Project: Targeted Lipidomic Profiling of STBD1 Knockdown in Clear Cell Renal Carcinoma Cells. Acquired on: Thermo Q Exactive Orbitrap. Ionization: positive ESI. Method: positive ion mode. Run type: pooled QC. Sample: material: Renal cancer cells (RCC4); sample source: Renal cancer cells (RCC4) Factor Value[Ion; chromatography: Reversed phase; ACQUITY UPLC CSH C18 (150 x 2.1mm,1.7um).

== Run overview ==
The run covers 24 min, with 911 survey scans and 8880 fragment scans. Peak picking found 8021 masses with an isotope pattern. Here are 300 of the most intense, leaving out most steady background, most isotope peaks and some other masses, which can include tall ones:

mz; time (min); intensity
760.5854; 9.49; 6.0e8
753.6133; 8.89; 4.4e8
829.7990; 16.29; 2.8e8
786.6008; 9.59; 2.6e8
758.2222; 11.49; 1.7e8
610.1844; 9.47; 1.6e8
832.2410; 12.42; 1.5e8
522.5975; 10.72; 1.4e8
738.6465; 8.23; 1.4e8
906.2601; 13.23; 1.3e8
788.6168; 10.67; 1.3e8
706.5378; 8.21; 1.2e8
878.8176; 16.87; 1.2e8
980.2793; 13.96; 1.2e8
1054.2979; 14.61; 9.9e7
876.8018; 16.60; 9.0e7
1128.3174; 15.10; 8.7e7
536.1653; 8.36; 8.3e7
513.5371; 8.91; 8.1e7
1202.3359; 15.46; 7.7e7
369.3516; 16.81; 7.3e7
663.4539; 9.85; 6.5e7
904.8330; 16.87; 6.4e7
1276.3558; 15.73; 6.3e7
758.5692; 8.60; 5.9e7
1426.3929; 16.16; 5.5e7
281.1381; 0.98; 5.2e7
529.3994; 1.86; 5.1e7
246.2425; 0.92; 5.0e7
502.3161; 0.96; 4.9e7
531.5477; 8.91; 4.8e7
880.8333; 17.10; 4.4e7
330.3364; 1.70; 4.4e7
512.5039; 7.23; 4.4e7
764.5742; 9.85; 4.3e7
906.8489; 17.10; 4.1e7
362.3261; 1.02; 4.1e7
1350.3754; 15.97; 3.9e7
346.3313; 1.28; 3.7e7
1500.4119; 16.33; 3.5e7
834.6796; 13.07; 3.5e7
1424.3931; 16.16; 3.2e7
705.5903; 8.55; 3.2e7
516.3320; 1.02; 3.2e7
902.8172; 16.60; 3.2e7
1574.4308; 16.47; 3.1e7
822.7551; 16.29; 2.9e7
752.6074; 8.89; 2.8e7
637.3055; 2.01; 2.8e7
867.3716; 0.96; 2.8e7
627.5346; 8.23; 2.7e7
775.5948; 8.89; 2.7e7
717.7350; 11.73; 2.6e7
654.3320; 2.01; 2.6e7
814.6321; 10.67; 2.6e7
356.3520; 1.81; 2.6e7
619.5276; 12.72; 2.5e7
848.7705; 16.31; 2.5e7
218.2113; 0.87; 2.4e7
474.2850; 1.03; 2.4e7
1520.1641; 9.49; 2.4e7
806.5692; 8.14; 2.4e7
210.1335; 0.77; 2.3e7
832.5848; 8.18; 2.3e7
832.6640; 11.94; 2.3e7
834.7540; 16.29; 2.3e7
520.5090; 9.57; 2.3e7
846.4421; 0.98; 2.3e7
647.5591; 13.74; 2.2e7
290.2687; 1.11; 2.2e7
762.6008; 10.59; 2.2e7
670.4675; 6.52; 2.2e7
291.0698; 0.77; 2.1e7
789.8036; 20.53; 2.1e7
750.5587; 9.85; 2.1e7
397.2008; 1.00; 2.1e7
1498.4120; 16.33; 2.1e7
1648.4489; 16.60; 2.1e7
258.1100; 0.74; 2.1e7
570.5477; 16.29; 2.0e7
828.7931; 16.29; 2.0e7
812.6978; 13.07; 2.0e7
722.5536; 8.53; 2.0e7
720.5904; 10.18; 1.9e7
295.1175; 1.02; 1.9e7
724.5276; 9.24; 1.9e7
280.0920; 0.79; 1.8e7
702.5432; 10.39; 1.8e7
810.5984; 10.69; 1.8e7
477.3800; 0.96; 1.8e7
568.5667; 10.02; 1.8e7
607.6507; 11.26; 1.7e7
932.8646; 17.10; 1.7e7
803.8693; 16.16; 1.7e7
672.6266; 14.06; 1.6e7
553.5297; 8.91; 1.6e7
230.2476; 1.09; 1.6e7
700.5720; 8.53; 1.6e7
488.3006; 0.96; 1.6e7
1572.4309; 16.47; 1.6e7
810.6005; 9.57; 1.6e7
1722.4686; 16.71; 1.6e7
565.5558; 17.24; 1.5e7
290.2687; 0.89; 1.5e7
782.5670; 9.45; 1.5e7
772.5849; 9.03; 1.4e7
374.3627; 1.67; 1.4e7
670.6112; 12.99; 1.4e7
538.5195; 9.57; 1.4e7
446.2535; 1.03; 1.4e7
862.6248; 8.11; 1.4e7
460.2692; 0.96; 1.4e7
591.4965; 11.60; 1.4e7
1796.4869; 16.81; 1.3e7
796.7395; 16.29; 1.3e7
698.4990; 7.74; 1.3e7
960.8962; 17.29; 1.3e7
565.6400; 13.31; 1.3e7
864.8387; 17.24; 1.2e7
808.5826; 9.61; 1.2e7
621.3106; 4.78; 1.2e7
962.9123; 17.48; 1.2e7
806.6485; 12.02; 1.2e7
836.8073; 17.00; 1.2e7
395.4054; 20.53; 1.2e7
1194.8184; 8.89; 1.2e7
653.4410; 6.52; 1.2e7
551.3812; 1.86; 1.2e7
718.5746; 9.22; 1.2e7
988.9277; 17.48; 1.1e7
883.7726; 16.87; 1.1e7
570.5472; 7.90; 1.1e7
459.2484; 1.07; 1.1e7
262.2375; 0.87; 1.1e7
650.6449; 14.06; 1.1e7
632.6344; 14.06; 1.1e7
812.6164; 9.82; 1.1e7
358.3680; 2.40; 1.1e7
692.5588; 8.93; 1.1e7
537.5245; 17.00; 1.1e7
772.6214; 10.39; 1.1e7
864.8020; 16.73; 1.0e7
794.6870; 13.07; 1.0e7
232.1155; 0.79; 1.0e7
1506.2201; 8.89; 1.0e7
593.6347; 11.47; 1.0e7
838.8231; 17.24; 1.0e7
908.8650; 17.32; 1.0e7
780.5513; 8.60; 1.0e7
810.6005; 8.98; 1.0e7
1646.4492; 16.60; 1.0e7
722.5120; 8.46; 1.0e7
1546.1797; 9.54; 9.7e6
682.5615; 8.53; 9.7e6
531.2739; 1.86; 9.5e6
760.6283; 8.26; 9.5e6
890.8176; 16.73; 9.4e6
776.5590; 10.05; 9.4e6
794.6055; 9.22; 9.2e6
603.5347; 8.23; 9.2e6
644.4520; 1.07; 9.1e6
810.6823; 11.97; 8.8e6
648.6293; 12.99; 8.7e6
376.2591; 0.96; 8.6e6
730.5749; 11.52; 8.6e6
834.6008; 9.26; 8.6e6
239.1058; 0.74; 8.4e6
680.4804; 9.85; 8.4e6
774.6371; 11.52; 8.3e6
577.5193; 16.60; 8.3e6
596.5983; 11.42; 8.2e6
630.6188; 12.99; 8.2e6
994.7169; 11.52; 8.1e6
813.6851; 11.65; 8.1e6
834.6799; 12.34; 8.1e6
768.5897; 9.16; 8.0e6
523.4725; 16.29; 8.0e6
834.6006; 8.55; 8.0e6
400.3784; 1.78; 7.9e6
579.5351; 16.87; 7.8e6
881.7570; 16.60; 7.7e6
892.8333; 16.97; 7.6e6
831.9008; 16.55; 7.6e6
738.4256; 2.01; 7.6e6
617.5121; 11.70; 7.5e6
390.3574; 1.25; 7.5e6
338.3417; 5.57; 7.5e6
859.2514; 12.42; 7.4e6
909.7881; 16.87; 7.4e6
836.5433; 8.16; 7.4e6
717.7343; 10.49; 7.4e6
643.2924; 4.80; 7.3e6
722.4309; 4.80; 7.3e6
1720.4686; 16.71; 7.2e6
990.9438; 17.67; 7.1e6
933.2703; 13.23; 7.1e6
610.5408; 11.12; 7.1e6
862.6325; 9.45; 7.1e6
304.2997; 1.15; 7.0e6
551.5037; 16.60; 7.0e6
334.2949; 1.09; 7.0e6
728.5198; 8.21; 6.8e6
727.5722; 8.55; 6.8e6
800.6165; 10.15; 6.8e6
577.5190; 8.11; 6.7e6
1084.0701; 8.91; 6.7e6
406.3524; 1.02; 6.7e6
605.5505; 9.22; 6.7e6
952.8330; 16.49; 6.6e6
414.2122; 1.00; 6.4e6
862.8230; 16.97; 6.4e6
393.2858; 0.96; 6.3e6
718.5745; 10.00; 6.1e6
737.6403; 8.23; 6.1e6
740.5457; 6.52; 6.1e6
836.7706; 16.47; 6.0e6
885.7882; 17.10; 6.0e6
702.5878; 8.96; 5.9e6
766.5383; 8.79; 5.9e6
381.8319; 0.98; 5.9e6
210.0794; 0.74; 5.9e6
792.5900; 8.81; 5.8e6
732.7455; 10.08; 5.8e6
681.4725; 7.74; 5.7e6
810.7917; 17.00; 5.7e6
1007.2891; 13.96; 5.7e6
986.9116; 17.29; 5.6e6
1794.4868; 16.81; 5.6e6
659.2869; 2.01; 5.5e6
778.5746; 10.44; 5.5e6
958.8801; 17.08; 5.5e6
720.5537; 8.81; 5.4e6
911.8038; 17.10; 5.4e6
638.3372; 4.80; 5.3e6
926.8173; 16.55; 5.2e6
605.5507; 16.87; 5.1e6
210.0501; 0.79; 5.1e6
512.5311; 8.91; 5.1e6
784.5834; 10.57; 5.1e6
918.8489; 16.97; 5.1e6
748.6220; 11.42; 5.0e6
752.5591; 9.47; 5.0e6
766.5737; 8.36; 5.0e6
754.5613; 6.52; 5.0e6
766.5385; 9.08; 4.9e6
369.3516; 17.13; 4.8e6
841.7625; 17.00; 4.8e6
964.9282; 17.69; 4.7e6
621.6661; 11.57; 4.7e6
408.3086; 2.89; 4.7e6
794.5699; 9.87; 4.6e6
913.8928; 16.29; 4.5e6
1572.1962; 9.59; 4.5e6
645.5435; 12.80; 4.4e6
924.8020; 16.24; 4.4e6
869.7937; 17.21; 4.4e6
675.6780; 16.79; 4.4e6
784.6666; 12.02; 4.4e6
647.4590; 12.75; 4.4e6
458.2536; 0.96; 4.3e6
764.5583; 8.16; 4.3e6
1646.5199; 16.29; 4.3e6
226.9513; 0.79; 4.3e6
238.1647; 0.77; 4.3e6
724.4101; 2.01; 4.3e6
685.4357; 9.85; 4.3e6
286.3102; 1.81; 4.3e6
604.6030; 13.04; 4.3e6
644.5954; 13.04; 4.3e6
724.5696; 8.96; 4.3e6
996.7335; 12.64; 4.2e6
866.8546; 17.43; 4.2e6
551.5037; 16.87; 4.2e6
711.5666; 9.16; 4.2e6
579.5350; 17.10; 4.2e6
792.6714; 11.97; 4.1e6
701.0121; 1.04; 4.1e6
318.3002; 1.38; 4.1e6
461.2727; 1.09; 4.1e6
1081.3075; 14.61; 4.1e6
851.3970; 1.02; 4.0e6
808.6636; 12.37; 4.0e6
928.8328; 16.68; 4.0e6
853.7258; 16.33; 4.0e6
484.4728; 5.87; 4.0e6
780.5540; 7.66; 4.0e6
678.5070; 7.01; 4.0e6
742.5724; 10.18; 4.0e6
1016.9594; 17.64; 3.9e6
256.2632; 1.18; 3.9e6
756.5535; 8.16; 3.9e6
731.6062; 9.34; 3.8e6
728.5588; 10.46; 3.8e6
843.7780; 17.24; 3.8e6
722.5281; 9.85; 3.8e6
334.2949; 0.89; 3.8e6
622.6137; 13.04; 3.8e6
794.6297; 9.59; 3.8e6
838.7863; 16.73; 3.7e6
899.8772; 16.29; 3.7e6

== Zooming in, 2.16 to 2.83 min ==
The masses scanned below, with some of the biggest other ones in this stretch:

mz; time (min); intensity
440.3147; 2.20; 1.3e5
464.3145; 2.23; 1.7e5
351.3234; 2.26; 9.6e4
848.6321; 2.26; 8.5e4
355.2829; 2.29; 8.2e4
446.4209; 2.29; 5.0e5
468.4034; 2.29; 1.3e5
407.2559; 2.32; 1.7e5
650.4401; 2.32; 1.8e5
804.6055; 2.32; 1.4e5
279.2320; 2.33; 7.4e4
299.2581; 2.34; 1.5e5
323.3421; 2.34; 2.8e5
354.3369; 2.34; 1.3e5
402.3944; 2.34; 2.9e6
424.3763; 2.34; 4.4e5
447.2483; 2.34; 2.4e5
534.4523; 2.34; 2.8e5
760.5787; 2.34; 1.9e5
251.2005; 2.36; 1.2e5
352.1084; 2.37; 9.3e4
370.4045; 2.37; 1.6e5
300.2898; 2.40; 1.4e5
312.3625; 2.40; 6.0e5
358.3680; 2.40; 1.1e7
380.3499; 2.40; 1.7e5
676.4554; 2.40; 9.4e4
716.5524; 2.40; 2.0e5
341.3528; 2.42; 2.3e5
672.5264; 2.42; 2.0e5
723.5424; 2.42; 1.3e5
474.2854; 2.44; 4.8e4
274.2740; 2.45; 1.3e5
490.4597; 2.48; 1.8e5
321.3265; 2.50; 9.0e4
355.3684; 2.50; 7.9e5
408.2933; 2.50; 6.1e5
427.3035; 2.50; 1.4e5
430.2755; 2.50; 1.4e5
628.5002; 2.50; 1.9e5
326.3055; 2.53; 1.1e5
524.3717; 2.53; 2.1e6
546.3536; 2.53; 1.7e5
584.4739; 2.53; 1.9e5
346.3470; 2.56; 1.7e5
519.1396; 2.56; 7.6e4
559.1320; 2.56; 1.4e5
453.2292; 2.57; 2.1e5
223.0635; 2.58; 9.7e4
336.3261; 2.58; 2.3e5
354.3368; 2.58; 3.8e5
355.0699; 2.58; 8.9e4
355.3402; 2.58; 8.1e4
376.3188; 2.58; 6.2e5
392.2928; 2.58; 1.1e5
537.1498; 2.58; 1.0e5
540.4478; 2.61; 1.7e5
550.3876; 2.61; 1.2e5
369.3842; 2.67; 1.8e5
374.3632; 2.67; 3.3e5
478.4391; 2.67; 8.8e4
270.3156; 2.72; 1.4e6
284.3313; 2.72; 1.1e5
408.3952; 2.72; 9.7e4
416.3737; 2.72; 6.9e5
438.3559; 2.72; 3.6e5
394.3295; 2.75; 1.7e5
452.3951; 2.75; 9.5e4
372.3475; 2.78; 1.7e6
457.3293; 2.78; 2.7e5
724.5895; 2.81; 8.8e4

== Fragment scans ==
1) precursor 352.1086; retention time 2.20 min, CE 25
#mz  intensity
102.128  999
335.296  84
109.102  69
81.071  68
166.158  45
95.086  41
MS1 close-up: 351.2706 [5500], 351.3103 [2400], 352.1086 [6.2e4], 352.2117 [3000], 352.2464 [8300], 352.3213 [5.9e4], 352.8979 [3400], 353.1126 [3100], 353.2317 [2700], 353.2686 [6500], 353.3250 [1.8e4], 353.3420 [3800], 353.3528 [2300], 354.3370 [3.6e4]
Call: Ranked ion formulas (unconfirmed): C9H22NO13+ 0.64. Assuming C9H22NO13+: peaks explained: 109.102 C8H13+, 95.086 C7H11+, 81.071 C6H9+. The spectrum may be mixed.

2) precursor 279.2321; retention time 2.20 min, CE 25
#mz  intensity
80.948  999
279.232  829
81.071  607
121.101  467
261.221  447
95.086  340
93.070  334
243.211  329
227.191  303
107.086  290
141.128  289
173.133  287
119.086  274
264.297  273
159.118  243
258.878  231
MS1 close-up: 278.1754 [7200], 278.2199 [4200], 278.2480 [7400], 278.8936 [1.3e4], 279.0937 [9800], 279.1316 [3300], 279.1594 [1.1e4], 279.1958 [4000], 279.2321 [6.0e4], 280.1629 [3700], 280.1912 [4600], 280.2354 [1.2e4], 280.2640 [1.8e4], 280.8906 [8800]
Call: By mass alone: 141.128 C9H17O+, 121.101 C9H13+, 119.086 C9H11+, 107.086 C8H11+, 95.086 C7H11+, 81.071 C6H9+.

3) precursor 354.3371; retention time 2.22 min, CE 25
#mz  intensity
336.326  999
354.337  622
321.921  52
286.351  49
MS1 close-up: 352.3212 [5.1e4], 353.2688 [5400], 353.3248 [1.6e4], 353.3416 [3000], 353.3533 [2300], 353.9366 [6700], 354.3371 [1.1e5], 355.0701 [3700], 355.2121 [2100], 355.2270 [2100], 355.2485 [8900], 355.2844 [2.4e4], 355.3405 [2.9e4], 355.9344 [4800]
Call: Composition C22H44NO2+; not identified further. This scan alone may not settle the call.

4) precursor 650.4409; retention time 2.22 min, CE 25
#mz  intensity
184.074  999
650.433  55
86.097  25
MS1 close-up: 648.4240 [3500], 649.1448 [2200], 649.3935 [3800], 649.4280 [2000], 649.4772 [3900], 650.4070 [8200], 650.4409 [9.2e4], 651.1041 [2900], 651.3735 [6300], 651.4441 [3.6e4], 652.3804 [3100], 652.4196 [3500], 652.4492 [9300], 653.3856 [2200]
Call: Probably PC 25:1;O, C33H64NO9P, as [M+H]+. Confidence 0.81.
Peak assignments: 184.074 C5H15NO4P+

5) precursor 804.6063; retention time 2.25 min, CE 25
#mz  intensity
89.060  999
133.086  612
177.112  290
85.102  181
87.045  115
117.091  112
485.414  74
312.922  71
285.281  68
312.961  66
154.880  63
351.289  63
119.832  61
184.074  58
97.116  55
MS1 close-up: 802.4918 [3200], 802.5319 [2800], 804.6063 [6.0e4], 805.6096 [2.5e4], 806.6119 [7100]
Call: Ion C40H86NO14+, likely [M+NH4]+ of C40H82O14; structure open. Confidence 0.90. Class: Organooxygen compounds.
Ranked candidates for C40H82O14 [M+NH4]+: CCCCCCCCCCCCCCOCCOCCOCCOCCOCCOCCOCCOCCOCCOCCOCCOCCOCCO (0.49); not listed (0.51)
Peak assignments: 85.102 C6H13+; 87.045 C4H7O2+; 89.060 C4H9O2+; 117.091 C6H13O2+; 133.086 C6H13O3+; 177.112 C8H17O4+; 285.281 C18H37O2+

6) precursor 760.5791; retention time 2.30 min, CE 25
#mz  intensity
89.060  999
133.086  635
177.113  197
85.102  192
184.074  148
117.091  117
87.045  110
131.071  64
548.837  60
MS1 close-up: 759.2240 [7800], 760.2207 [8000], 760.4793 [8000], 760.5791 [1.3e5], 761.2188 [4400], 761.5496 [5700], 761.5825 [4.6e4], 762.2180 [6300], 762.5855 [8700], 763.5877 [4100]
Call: Ion C38H82NO13+, likely [M+NH4]+ of C38H78O13; structure open. Confidence 0.94. Class: Organooxygen compounds.
Peak assignments: 85.102 C6H13+; 87.045 C4H7O2+; 89.060 C4H9O2+; 117.091 C6H13O2+; 131.071 C6H11O3+; 133.086 C6H13O3+; 177.113 C8H17O4+

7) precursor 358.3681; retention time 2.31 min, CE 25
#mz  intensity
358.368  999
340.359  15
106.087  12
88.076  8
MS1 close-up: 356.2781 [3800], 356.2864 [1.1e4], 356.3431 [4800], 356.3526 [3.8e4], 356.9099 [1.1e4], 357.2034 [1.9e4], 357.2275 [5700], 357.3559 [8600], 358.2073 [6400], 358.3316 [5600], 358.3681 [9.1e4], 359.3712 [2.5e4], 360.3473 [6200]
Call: Composition C22H48NO2+; not identified further. Confidence 1.00.
Peak assignments: 340.359 C22H46NO+ (loss of H2O); 358.368 precursor

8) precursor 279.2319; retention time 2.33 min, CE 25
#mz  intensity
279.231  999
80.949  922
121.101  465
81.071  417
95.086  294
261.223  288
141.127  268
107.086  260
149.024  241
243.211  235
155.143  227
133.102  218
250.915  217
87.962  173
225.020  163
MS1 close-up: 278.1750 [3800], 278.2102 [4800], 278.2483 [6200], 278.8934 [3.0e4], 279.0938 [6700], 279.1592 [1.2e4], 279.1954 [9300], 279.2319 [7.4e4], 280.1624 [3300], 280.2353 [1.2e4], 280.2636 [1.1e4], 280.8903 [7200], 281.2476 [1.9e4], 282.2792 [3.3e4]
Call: Precursor loses H2O to 261.223. By mass alone: 133.102 C10H13+, 121.101 C9H13+, 107.086 C8H11+, 95.086 C7H11+, 81.071 C6H9+.

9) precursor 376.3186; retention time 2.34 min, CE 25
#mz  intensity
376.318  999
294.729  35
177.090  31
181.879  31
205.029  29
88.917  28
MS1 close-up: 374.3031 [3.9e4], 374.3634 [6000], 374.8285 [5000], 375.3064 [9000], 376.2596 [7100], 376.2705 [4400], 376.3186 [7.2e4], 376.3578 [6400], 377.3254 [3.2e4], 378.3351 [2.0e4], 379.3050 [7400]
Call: Composition C22H43NNaO2+; not identified further. Another ion of the same compound would help confirm this.

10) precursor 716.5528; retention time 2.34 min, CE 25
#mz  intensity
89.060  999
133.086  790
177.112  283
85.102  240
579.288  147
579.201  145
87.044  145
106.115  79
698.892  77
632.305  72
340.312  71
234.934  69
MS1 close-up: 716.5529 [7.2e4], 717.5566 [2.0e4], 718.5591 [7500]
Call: Tentatively CCCCCCCCCCCCCCOCCOCCOCCOCCOCCOCCOCCOCCOCCOCCOCCO or a related isomer (C36H74O12, [M+NH4]+). Confidence 0.65. Class: Organooxygen compounds.
Peak assignments: 85.102 C6H13+; 87.044 C4H7O2+; 89.060 C4H9O2+; 133.086 C6H13O3+; 177.112 C8H17O4+

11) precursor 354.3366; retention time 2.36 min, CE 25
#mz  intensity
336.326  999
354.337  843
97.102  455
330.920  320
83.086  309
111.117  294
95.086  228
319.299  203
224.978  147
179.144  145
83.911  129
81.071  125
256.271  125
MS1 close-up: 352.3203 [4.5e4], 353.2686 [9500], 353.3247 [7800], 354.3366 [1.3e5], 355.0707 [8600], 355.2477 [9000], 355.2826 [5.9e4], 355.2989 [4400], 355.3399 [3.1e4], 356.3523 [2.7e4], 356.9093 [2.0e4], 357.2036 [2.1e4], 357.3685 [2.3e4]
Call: Composition C22H44NO2+; not identified further.

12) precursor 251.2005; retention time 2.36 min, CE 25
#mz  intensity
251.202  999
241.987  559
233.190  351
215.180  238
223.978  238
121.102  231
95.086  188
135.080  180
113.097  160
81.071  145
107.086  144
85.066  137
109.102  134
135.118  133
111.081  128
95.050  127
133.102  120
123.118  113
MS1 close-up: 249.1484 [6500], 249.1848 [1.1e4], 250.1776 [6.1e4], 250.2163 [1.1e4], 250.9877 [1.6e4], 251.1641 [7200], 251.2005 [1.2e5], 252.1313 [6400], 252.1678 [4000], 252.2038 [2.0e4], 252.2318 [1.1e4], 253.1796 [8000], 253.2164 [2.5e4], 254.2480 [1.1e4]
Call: Composition C16H27O2+; not identified further. Confidence 0.91.
Peak assignments: 81.071 C6H9+; 85.066 C5H9O+; 95.050 C6H7O+; 95.086 C7H11+; 107.086 C8H11+; 109.102 C8H13+; 111.081 C7H11O+; 113.097 C7H13O+; 121.102 C9H13+; 123.118 C9H15+; 133.102 C10H13+; 135.080 C9H11O+; 135.118 C10H15+; 215.180 C16H23+ (loss of 2 H2O); 251.202 precursor

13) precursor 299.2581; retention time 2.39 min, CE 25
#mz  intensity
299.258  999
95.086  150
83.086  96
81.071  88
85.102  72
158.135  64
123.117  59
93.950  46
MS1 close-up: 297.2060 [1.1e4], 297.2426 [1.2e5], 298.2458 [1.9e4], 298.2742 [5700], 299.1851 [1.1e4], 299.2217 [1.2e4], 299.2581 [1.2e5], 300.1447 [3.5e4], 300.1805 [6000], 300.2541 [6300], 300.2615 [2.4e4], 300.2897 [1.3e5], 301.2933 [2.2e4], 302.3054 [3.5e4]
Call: A weak lead: MG 15:0, C18H36O4, [M+H-H2O]+. Confidence 0.58.
Peak assignments: 81.071 C6H9+; 83.086 C6H11+; 85.102 C6H13+; 95.086 C7H11+; 123.117 C9H15+; 299.258 precursor

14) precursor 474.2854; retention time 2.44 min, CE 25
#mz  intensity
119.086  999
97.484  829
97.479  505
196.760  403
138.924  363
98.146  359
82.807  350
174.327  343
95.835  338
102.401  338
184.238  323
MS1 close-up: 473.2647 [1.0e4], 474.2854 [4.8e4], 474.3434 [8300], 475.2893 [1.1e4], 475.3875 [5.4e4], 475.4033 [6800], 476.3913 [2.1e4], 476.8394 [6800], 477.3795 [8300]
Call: Best ion formula, uncertain: C27H40NO6+. Much of the strong signal is not assigned to this ion.

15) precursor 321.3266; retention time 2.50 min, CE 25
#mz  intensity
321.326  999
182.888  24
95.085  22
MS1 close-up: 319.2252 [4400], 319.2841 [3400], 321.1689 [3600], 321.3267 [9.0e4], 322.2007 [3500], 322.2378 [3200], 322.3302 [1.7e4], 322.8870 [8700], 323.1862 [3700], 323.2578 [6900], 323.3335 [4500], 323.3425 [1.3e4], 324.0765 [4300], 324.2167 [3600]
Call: Best ion formula, uncertain: C21H41N2+. This scan alone may not settle the call.

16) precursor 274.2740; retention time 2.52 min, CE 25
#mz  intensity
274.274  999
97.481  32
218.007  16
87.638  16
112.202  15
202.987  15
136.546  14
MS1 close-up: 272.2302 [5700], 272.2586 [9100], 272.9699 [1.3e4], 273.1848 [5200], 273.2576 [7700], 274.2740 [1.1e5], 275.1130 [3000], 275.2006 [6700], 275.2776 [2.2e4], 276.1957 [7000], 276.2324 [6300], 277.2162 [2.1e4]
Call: Best ion formula, uncertain: C16H36NO2+. This scan alone may not settle the call.

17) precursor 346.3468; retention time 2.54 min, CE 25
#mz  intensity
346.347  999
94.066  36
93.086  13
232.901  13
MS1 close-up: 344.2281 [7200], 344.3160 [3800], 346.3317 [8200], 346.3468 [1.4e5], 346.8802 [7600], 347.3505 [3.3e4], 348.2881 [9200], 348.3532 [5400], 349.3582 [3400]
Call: Best ion formula, uncertain: C24H44N+. Confidence 0.88.
Ranked candidates: 4-methyl-1-octadecylpyridin-1-ium, CCCCCCCCCCCCCCCCCC[n+]1ccc(C)cc1 as [M]+ (0.14); N-octadecylaniline, CCCCCCCCCCCCCCCCCCNc1ccccc1 as [M+H]+ (0.07); 3-methyl-1-octadecylpyridin-1-ium, CCCCCCCCCCCCCCCCCC[n+]1cccc(C)c1 as [M]+ (0.05); not listed (0.74)
Peak assignments: 94.066 C6H8N+; 346.347 precursor

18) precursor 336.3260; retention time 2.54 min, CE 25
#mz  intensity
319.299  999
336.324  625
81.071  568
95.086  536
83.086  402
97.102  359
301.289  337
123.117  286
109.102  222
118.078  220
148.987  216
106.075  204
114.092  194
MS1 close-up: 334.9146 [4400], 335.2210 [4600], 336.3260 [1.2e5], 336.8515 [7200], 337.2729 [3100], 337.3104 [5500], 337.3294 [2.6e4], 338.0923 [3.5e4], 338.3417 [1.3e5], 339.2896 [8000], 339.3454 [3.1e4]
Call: By mass alone: 114.092 C6H12NO+, 109.102 C8H13+, 97.102 C7H13+, 95.086 C7H11+, 83.086 C6H11+, 81.071 C6H9+.

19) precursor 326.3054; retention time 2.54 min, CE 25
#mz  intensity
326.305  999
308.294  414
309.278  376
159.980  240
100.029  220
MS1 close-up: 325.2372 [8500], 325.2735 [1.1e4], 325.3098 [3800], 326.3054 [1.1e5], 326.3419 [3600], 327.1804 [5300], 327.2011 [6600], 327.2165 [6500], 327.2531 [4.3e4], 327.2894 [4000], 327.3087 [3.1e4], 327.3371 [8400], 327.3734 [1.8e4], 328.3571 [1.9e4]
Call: Composition C20H40NO2+; not identified further.

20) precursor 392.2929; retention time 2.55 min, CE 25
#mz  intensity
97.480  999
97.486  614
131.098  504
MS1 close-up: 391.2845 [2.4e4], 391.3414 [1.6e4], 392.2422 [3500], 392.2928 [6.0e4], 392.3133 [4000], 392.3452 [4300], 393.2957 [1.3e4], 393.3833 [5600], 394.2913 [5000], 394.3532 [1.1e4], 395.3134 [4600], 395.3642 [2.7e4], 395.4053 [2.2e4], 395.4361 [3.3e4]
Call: This mass peaks at the same time as that of scan 9, and together they fit one molecule, C22H43NO2, as [M+Na]+ there and [M+K]+ here. The ion is then C22H43KNO2+.

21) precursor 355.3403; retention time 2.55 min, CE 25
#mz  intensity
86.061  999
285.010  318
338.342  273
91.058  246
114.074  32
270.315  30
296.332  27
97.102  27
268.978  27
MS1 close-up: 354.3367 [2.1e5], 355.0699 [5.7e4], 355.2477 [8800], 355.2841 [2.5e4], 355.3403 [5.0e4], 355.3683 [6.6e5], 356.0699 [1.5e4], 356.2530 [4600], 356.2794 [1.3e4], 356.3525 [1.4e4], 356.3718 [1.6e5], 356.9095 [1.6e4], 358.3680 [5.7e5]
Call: Composition C22H44NO2+; not identified further. The selected precursor is its M+1 isotope peak. Confidence 0.98. The spectrum may be mixed.

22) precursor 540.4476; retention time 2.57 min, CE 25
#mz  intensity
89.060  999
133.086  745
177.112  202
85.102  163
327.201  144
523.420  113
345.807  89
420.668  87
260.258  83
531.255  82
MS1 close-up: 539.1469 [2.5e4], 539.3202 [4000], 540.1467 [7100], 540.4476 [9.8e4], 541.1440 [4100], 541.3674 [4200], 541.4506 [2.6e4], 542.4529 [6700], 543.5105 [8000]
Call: Tentatively CCCCCCCCCCCCCCOCCOCCOCCOCCOCCOCCOCCO or a related isomer (C28H58O8, [M+NH4]+). Confidence 0.58. Class: Organooxygen compounds.
Peak assignments: 85.102 C6H13+

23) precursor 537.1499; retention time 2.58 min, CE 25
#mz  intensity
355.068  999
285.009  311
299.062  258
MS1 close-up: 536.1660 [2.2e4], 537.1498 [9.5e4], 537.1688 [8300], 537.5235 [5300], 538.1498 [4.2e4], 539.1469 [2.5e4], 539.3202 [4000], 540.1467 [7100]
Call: Likely siloxane background ion. This scan alone may not settle the call. Confidence 0.93.

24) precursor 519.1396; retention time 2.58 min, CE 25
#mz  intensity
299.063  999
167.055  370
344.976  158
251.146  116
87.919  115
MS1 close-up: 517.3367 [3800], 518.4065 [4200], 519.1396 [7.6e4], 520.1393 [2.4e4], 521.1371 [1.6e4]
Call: Likely siloxane background ion. This scan alone may not settle the call. Confidence 0.93.

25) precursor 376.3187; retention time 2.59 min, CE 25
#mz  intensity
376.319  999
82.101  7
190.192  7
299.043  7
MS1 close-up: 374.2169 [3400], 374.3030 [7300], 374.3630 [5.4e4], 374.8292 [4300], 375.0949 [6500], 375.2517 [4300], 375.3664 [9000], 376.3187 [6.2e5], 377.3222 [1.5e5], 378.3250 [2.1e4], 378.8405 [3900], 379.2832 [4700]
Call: Composition C22H43NNaO2+; not identified further. Another ion of the same compound would help confirm this.

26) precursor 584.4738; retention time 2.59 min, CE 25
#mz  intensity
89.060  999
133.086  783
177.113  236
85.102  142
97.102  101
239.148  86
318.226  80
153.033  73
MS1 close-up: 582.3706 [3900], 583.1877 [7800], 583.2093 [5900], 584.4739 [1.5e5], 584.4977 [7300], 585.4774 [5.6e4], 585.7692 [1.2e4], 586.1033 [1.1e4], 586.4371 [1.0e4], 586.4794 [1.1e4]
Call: Tentatively CCCCCCCCCCCCCCOCCOCCOCCOCCOCCOCCOCCOCCO or a related isomer (C30H62O9, [M+NH4]+). Confidence 0.52. Class: Organooxygen compounds.
Ranked candidates for C30H62O9 [M+NH4]+: CCCCCCCCCCCCCCOCCOCCOCCOCCOCCOCCOCCOCCO (0.45); not listed (0.55)
Peak assignments: 85.102 C6H13+; 89.060 C4H9O2+; 97.102 C7H13+; 133.086 C6H13O3+; 177.113 C8H17O4+

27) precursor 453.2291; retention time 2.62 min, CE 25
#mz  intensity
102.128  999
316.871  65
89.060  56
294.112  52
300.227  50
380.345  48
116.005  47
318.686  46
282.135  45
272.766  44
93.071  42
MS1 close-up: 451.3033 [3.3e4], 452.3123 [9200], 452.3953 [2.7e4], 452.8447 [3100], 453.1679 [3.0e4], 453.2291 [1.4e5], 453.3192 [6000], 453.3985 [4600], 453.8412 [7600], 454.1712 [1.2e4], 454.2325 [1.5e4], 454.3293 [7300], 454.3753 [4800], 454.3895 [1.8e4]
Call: By mass alone: 102.128 C6H16N+, 89.060 C4H9O2+.

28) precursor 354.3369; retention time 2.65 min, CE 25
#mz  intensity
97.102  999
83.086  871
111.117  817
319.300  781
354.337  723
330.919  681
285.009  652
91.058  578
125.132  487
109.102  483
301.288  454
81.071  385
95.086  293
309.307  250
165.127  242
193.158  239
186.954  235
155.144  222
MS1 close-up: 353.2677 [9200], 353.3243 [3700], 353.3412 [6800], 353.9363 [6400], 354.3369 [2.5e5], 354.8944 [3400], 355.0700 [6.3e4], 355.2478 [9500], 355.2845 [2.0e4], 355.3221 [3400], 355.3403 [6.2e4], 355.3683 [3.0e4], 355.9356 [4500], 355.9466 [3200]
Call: This mass peaks at the same time as that of scan 9, and the two masses fit one molecule, C22H43NO2, as [M+Na]+ there and [M+H]+ here. The ion is then C22H44NO2+.
Peak assignments: 81.071 C6H9+; 83.086 C6H11+; 95.086 C7H11+; 97.102 C7H13+; 109.102 C8H13+; 111.117 C8H15+; 125.132 C9H17+; 155.144 C10H19O+; 319.300 C22H39O+ (loss of H2O + NH3); 354.337 precursor

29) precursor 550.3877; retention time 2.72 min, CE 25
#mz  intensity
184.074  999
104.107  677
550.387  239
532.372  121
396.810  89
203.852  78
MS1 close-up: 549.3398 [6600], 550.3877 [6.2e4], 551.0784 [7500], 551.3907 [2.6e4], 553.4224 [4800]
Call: LPC 20:1, C28H56NO7P, [M+H]+; lysophosphatidylcholine by its class-specific fragments. The chain is known only by its carbons and double bonds.
Peak assignments: 104.107 C5H14NO+; 184.074 C5H15NO4P+; 550.387 precursor

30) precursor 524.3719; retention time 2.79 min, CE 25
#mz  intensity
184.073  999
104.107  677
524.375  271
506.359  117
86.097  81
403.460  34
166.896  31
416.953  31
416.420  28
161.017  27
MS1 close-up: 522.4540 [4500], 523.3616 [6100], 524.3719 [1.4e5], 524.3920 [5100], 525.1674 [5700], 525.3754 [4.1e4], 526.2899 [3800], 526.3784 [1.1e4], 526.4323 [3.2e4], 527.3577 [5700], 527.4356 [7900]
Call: LPC 18:0, C26H54NO7P, [M+H]+; lysophosphatidylcholine by its class-specific fragments.
Peak assignments: 86.097 C5H12N+; 104.107 C5H14NO+; 184.073 C5H15NO4P+; 524.375 precursor

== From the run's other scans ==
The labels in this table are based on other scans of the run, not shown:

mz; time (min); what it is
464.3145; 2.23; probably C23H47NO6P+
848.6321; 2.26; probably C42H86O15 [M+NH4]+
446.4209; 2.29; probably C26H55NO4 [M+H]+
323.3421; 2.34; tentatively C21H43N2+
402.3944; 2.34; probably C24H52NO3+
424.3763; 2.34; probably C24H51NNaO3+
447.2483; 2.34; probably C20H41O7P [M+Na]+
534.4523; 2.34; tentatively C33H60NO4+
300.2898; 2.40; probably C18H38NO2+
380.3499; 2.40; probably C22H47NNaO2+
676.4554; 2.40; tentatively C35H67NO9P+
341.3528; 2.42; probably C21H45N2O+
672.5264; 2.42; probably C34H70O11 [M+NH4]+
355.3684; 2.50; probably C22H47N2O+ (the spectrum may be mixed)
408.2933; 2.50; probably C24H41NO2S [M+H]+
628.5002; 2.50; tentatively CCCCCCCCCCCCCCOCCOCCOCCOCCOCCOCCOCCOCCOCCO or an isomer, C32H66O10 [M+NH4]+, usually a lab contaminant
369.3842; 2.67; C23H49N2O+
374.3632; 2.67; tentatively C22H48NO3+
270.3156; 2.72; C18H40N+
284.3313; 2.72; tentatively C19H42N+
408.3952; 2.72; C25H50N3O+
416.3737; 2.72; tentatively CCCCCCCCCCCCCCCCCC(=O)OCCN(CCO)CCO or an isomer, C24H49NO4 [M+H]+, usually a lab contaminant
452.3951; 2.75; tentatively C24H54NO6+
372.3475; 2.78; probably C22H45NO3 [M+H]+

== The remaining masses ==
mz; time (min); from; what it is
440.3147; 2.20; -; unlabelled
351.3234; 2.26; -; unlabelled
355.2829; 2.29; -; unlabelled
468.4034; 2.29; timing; probably [M+Na]+ of the molecule that gives 446.4209 (C26H55NO4)
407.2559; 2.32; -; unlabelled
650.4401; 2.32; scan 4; likely PC 25:1;O, C33H64NO9P [M+H]+
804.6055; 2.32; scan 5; probably C40H82O14 [M+NH4]+
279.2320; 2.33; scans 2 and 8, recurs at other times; unlabelled (perhaps background, or a peak's tail)
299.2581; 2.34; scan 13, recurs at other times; tentatively MG 15:0, C18H36O4 [M+H-H2O]+ (perhaps background, or a peak's tail)
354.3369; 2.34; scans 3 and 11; probably C22H44NO2+
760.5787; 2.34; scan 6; probably C38H78O13 [M+NH4]+
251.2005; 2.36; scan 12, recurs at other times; C16H27O2+ (perhaps background, or a peak's tail)
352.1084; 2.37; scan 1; unlabelled
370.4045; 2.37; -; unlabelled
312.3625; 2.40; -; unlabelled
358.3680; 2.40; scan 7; C22H48NO2+
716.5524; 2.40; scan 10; tentatively CCCCCCCCCCCCCCOCCOCCOCCOCCOCCOCCOCCOCCOCCOCCOCCO or an isomer, C36H74O12 [M+NH4]+, usually a lab contaminant
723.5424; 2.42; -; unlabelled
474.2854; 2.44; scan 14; tentatively C27H40NO6+ (the spectrum may be mixed)
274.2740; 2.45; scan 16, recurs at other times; tentatively C16H36NO2+ (perhaps background, or a peak's tail)
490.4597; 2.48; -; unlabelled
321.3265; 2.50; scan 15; tentatively C21H41N2+
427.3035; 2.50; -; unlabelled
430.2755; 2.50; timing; probably [M+Na]+ of the molecule that gives 408.2933 (C24H41NO2S)
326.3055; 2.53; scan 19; probably C20H40NO2+
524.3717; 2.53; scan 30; LPC 18:0, C26H54NO7P [M+H]+
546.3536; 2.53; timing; probably [M+Na]+ of the molecule that gives 524.3717 (LPC 18:0)
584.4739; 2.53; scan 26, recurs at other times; tentatively CCCCCCCCCCCCCCOCCOCCOCCOCCOCCOCCOCCOCCO or an isomer, C30H62O9 [M+NH4]+, usually a lab contaminant (perhaps background, or a peak's tail)
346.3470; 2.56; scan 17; tentatively C24H44N+
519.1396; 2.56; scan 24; probably a siloxane background ion
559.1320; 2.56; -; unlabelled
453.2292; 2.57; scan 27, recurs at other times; unlabelled (perhaps background, or a peak's tail)
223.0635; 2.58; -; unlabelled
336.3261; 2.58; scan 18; unlabelled
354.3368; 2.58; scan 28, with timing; probably [M+H]+ of the molecule that gives 376.3188 (C22H43NO2)
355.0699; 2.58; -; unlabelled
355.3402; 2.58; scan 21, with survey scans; probably an isotope peak of 354.3368
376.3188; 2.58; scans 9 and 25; probably C22H43NNaO2+, which with 354.3368 and 392.2928 fits [M+Na]+ of C22H43NO2
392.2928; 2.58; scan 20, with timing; probably [M+K]+ of the molecule that gives 376.3188 (C22H43NO2)
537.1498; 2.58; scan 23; probably a siloxane background ion
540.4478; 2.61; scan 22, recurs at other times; tentatively CCCCCCCCCCCCCCOCCOCCOCCOCCOCCOCCOCCO or an isomer, C28H58O8 [M+NH4]+, usually a lab contaminant (perhaps background, or a peak's tail)
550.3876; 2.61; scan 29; LPC 20:1, C28H56NO7P [M+H]+
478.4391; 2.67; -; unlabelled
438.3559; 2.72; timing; probably [M+Na]+ of the molecule that gives 416.3737 (tentatively CCCCCCCCCCCCCCCCCC(=O)OCCN(CCO)CCO or an isomer), usually a lab contaminant
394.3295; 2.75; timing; probably [M+Na]+ of the molecule that gives 372.3475 (C22H45NO3)
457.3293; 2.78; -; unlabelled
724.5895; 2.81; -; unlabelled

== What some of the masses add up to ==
- At 2.29 min, 2 masses probably come from one molecule, C26H55NO4: 446.4209 [M+H]+ and 468.4034 [M+Na]+.
- At 2.50 min, 2 masses probably come from one molecule, C24H41NO2S: 408.2933 [M+H]+ and 430.2755 [M+Na]+.
- At 2.53 min, 2 masses probably come from one molecule, LPC 18:0 (C26H54NO7P): 524.3717 [M+H]+ and 546.3536 [M+Na]+.
- At 2.58 min, 3 masses probably come from one molecule, C22H43NO2: 376.3188 [M+Na]+, 354.3368 [M+H]+ and 392.2928 [M+K]+.
- At 2.72 min, 2 masses probably come from one molecule, tentatively CCCCCCCCCCCCCCCCCC(=O)OCCN(CCO)CCO or an isomer (C24H49NO4), usually a lab contaminant: 416.3737 [M+H]+ and 438.3559 [M+Na]+.
- At 2.78 min, 2 masses probably come from one molecule, C22H45NO3: 372.3475 [M+H]+ and 394.3295 [M+Na]+.